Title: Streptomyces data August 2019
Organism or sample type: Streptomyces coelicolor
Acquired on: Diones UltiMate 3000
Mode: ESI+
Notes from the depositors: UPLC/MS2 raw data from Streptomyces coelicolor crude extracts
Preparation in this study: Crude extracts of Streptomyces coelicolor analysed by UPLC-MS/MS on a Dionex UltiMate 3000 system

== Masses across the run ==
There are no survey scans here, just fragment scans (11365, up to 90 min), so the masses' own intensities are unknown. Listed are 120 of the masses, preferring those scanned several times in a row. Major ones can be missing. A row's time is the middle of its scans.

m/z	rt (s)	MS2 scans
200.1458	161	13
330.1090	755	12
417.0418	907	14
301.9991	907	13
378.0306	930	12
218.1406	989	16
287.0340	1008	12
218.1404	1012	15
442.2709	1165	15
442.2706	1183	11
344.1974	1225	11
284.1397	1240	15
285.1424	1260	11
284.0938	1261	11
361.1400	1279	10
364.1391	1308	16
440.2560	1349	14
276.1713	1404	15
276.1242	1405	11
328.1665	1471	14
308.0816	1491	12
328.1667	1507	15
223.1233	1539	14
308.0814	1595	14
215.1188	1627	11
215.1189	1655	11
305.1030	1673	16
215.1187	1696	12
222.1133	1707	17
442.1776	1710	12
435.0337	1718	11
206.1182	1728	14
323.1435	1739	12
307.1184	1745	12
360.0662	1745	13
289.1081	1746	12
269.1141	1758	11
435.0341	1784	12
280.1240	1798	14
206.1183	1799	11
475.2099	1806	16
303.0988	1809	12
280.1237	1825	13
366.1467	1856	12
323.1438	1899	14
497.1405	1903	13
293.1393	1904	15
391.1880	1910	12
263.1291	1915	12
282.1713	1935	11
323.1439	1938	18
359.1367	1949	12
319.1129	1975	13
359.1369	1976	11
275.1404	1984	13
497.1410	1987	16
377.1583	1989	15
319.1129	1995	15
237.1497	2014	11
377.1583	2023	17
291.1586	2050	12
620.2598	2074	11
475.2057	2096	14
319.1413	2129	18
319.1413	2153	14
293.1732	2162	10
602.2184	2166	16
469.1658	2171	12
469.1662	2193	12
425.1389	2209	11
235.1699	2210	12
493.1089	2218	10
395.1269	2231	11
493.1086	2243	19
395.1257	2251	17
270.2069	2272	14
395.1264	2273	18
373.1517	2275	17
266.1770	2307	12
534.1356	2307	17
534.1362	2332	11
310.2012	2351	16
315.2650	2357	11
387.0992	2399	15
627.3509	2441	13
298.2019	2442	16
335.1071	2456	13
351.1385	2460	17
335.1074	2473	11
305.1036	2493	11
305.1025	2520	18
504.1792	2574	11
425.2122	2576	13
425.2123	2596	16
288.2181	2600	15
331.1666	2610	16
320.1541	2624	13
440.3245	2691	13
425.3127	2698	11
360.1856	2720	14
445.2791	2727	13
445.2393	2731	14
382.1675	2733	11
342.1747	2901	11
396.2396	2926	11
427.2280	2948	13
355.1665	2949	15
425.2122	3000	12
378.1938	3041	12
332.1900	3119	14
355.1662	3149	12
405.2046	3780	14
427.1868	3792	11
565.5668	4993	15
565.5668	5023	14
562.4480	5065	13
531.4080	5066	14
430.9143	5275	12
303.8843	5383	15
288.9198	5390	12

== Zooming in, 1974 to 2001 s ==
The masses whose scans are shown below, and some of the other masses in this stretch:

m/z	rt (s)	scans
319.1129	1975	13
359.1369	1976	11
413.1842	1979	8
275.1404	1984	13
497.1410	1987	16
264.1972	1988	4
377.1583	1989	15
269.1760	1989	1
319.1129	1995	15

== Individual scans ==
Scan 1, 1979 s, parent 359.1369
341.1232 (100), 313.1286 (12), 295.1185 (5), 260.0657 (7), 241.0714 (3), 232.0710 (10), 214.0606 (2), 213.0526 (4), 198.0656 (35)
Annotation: Likely formula C17H18N4O5 ([M+H]+, ion C17H19N4O5+). Estimated probability 0.98.
Fragment ions:
- 341.1232 C17H17N4O4+
- 313.1286 C16H17N4O3+
- 295.1185 C16H15N4O2+
- 260.0657 C12H10N3O4+
- 232.0710 C11H10N3O3+
- 198.0656 C11H8N3O+

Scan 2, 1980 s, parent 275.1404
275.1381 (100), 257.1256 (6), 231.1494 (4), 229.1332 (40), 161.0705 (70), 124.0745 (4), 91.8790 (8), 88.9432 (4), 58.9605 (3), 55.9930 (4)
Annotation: Likely formula C15H18N2O3 ([M+H]+, ion C15H19N2O3+). Estimated probability 0.90.
Fragment ions:
- 275.1381 precursor
- 231.1494 C14H19N2O+
- 229.1332 C14H17N2O+
- 161.0705 C9H9N2O+
- 124.0745 C7H10NO+

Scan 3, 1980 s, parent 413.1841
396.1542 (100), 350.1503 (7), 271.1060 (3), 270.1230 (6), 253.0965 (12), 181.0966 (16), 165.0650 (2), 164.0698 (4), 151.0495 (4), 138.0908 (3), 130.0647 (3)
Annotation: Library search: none. Candidate ion formulas, none certain: C21H25N4O5+, score 0.61; C24H26N2NaO3+, score 0.13. If right, neutral C21H24N4O5, [M+H]+. If C21H25N4O5+: fragment formulas: 396.1542 C21H22N3O5+, 350.1503 C20H20N3O3+, 270.1230 C15H16N3O2+, 253.0965 C15H13N2O2+, 181.0966 C9H13N2O2+, 164.0698 C9H10NO2+. Neutral losses: NH3 to 396.1542.

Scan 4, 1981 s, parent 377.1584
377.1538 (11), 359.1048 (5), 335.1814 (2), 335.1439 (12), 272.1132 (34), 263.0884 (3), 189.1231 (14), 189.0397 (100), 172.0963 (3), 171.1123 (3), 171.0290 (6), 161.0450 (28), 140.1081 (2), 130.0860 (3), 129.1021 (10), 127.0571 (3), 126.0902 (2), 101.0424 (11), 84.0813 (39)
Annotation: Likely formula C16H28N2O4S2 ([M+H]+, ion C16H29N2O4S2+). Estimated probability 0.98.
Chance of each structure for C16H28N2O4S2 [M+H]+:
- CC(=O)NC(CCCCNC(=O)CCCCC1CCSS1)C(=O)O (in silico) (0.22)
- other (0.78)
Fragment ions:
- 377.1538 precursor
- 335.1439 C14H27N2O3S2+
- 272.1132 C13H22NOS2+
- 189.1231 C8H17N2O3+
- 189.0397 C8H13OS2+
- 171.0290 C8H11S2+
- 161.0450 C7H13S2+
- 129.1021 C6H13N2O+
- 101.0424 C5H9S+
- 84.0813 C5H10N+

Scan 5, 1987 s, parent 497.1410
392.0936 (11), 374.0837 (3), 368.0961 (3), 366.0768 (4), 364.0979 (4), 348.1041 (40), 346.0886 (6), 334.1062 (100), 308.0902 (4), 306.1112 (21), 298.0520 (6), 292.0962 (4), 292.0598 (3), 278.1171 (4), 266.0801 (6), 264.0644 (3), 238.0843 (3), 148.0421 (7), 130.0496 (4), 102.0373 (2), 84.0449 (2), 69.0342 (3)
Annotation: Best ion formula, uncertain: C25H25N2O7S+. Estimated probability 0.73.
Fragment ions:
- 334.1062 C20H16NO4+
- 308.0902 C18H14NO4+
- 306.1112 C19H16NO3+
- 278.1171 C18H16NO2+
- 266.0801 C16H12NO3+
- 148.0421 C5H10NO2S+
- 130.0496 C5H8NO3+

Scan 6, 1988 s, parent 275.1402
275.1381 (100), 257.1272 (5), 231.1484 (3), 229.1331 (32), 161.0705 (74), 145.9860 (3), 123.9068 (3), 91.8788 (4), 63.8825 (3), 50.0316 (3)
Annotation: Likely formula C15H18N2O3 ([M+H]+, ion C15H19N2O3+). Estimated probability 0.91.
Fragment ions:
- 275.1381 precursor
- 257.1272 C15H17N2O2+
- 231.1484 C14H19N2O+
- 229.1331 C14H17N2O+
- 161.0705 C9H9N2O+

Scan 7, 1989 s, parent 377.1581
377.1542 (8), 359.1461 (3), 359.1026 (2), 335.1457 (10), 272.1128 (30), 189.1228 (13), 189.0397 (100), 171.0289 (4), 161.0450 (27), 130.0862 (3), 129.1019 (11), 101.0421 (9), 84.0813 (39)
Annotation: Likely formula C16H28N2O4S2 ([M+H]+, ion C16H29N2O4S2+). Estimated probability 0.98.
Chance of each structure for C16H28N2O4S2 [M+H]+:
- CC(=O)NC(CCCCNC(=O)CCCCC1CCSS1)C(=O)O (in silico) (0.22)
- other (0.78)
Fragment ions:
- 377.1542 precursor
- 335.1457 C14H27N2O3S2+
- 272.1128 C13H22NOS2+
- 189.1228 C8H17N2O3+
- 189.0397 C8H13OS2+
- 171.0289 C8H11S2+
- 161.0450 C7H13S2+
- 129.1019 C6H13N2O+
- 101.0421 C5H9S+
- 84.0813 C5H10N+

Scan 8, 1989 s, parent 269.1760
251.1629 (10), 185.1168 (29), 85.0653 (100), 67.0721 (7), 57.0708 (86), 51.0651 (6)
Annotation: Likely formula C15H24O4 ([M+H]+, ion C15H25O4+). Estimated probability 0.88.
Fragment ions:
- 251.1629 C15H23O3+
- 185.1168 C10H17O3+
- 85.0653 C5H9O+
- 57.0708 C4H9+

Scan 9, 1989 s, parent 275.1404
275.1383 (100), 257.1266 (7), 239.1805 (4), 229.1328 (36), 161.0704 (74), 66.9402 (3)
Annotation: Likely formula C15H18N2O3 ([M+H]+, ion C15H19N2O3+). Estimated probability 0.91.
Fragment ions:
- 275.1383 precursor
- 257.1266 C15H17N2O2+
- 229.1328 C14H17N2O+
- 161.0704 C9H9N2O+

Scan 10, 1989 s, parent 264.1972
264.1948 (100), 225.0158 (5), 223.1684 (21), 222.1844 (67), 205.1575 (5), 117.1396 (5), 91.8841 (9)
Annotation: The ion is C16H26NO2+. Estimated probability 0.97.
Fragment ions:
- 264.1948 precursor
- 223.1684 C14H23O2+
- 222.1844 C14H24NO+
- 205.1575 C14H21O+

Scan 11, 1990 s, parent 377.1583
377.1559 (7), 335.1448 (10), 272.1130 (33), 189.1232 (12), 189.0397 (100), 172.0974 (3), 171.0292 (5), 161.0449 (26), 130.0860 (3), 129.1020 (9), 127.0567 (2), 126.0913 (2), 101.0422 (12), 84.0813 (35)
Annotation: Likely formula C16H28N2O4S2 ([M+H]+, ion C16H29N2O4S2+). Estimated probability 0.98.
Chance of each structure for C16H28N2O4S2 [M+H]+:
- CC(=O)NC(CCCCNC(=O)CCCCC1CCSS1)C(=O)O (in silico) (0.22)
- other (0.78)
Fragment ions:
- 377.1559 precursor
- 335.1448 C14H27N2O3S2+
- 272.1130 C13H22NOS2+
- 189.1232 C8H17N2O3+
- 189.0397 C8H13OS2+
- 171.0292 C8H11S2+
- 161.0449 C7H13S2+
- 129.1020 C6H13N2O+
- 101.0422 C5H9S+
- 84.0813 C5H10N+

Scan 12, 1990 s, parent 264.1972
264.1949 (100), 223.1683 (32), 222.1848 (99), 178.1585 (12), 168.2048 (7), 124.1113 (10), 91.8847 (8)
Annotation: The ion is C16H26NO2+. Estimated probability 0.99.
Fragment ions:
- 264.1949 precursor
- 223.1683 C14H23O2+
- 222.1848 C14H24NO+
- 178.1585 C12H20N+
- 124.1113 C8H14N+

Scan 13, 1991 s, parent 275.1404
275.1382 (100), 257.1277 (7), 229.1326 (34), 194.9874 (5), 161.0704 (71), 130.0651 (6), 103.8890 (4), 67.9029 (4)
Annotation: Likely formula C15H18N2O3 ([M+H]+, ion C15H19N2O3+). Estimated probability 0.90.
Fragment ions:
- 275.1382 precursor
- 257.1277 C15H17N2O2+
- 229.1326 C14H17N2O+
- 161.0704 C9H9N2O+
- 130.0651 C9H8N+

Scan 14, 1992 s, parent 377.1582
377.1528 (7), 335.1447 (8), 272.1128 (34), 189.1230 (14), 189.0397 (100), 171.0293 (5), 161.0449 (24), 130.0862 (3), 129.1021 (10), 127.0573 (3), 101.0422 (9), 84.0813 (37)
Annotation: Likely formula C16H28N2O4S2 ([M+H]+, ion C16H29N2O4S2+). Estimated probability 0.98.
Chance of each structure for C16H28N2O4S2 [M+H]+:
- CC(=O)NC(CCCCNC(=O)CCCCC1CCSS1)C(=O)O (in silico) (0.22)
- other (0.78)
Fragment ions:
- 377.1528 precursor
- 335.1447 C14H27N2O3S2+
- 272.1128 C13H22NOS2+
- 189.1230 C8H17N2O3+
- 189.0397 C8H13OS2+
- 171.0293 C8H11S2+
- 161.0449 C7H13S2+
- 129.1021 C6H13N2O+
- 101.0422 C5H9S+
- 84.0813 C5H10N+

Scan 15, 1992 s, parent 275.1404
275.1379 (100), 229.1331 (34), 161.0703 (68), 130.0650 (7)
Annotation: Likely formula C15H18N2O3 ([M+H]+, ion C15H19N2O3+). Estimated probability 0.91.
Chance of each structure for C15H18N2O3 [M+H]+:
- Imazamethabenz, Cc1ccc(C(=O)O)c(C2=NC(=O)C(C)(C(C)C)N2)c1 (0.07)
- 2-cyclopentyl-2-(7-methoxy-1H-benzimidazol-4-yl)acetic acid, COc1ccc(C(C(=O)O)C2CCCC2)c2nc[nH]c12 (0.03)
- 2-[(7-hydroxyisoquinolin-1-yl)amino]-2-methylpentanoic acid, CCCC(C)(Nc1nccc2ccc(O)cc12)C(=O)O (0.03)
- other (0.87)
Fragment ions:
- 275.1379 precursor
- 229.1331 C14H17N2O+
- 161.0703 C9H9N2O+
- 130.0650 C9H8N+

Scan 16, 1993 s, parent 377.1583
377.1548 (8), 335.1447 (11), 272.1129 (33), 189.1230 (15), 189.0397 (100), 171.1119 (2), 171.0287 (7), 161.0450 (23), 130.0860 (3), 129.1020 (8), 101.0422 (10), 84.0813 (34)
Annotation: Likely formula C16H28N2O4S2 ([M+H]+, ion C16H29N2O4S2+). Estimated probability 0.98.
Chance of each structure for C16H28N2O4S2 [M+H]+:
- CC(=O)NC(CCCCNC(=O)CCCCC1CCSS1)C(=O)O (in silico) (0.22)
- other (0.78)
Fragment ions:
- 377.1548 precursor
- 335.1447 C14H27N2O3S2+
- 272.1129 C13H22NOS2+
- 189.1230 C8H17N2O3+
- 189.0397 C8H13OS2+
- 171.0287 C8H11S2+
- 161.0450 C7H13S2+
- 129.1020 C6H13N2O+
- 101.0422 C5H9S+
- 84.0813 C5H10N+

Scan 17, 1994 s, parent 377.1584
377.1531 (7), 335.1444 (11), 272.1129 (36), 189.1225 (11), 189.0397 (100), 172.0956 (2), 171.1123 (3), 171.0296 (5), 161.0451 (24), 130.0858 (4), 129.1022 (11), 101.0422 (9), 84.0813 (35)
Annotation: Likely formula C16H28N2O4S2 ([M+H]+, ion C16H29N2O4S2+). Estimated probability 0.98.
Chance of each structure for C16H28N2O4S2 [M+H]+:
- CC(=O)NC(CCCCNC(=O)CCCCC1CCSS1)C(=O)O (in silico) (0.22)
- other (0.78)
Fragment ions:
- 377.1531 precursor
- 335.1444 C14H27N2O3S2+
- 272.1129 C13H22NOS2+
- 189.1225 C8H17N2O3+
- 189.0397 C8H13OS2+
- 171.0296 C8H11S2+
- 161.0451 C7H13S2+
- 129.1022 C6H13N2O+
- 101.0422 C5H9S+
- 84.0813 C5H10N+

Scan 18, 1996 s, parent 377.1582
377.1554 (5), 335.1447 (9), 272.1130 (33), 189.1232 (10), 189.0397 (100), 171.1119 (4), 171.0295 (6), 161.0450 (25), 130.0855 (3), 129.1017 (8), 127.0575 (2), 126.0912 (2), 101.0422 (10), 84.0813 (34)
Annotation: Likely formula C16H28N2O4S2 ([M+H]+, ion C16H29N2O4S2+). Estimated probability 0.98.
Chance of each structure for C16H28N2O4S2 [M+H]+:
- CC(=O)NC(CCCCNC(=O)CCCCC1CCSS1)C(=O)O (in silico) (0.22)
- other (0.78)
Fragment ions:
- 377.1554 precursor
- 335.1447 C14H27N2O3S2+
- 272.1130 C13H22NOS2+
- 189.1232 C8H17N2O3+
- 189.0397 C8H13OS2+
- 171.1119 C8H15N2O2+
- 171.0295 C8H11S2+
- 161.0450 C7H13S2+
- 129.1017 C6H13N2O+
- 101.0422 C5H9S+
- 84.0813 C5H10N+

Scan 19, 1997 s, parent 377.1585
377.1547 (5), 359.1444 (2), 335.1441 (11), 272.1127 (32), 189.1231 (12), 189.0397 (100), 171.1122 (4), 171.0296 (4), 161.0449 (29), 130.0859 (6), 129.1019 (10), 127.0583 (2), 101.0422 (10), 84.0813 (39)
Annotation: Likely formula C16H28N2O4S2 ([M+H]+, ion C16H29N2O4S2+). Estimated probability 0.98.
Chance of each structure for C16H28N2O4S2 [M+H]+:
- CC(=O)NC(CCCCNC(=O)CCCCC1CCSS1)C(=O)O (in silico) (0.22)
- other (0.78)
Fragment ions:
- 377.1547 precursor
- 335.1441 C14H27N2O3S2+
- 272.1127 C13H22NOS2+
- 189.1231 C8H17N2O3+
- 189.0397 C8H13OS2+
- 171.0296 C8H11S2+
- 161.0449 C7H13S2+
- 130.0859 C6H12NO2+
- 129.1019 C6H13N2O+
- 101.0422 C5H9S+
- 84.0813 C5H10N+

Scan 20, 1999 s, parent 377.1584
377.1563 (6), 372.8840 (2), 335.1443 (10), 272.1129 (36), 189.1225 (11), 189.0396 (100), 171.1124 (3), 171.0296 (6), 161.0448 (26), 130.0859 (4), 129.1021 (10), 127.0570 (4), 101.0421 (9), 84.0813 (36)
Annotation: Likely formula C16H28N2O4S2 ([M+H]+, ion C16H29N2O4S2+). Estimated probability 0.98.
Chance of each structure for C16H28N2O4S2 [M+H]+:
- CC(=O)NC(CCCCNC(=O)CCCCC1CCSS1)C(=O)O (in silico) (0.22)
- other (0.78)
Fragment ions:
- 377.1563 precursor
- 335.1443 C14H27N2O3S2+
- 272.1129 C13H22NOS2+
- 189.1225 C8H17N2O3+
- 189.0396 C8H13OS2+
- 171.0296 C8H11S2+
- 161.0448 C7H13S2+
- 129.1021 C6H13N2O+
- 101.0421 C5H9S+
- 84.0813 C5H10N+

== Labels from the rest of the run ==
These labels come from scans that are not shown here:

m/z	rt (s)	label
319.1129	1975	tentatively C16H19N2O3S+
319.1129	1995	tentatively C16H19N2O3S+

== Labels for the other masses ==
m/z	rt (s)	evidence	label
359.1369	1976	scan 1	probably C17H18N4O5 [M+H]+
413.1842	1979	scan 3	unassigned
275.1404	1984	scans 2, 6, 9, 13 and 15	probably C15H18N2O3 [M+H]+
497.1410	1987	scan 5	tentatively C25H25N2O7S+
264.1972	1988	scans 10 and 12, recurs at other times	C16H26NO2+ (perhaps background, or a peak's tail)
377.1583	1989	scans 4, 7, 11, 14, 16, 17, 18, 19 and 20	probably C16H28N2O4S2 [M+H]+
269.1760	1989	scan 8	probably C15H24O4 [M+H]+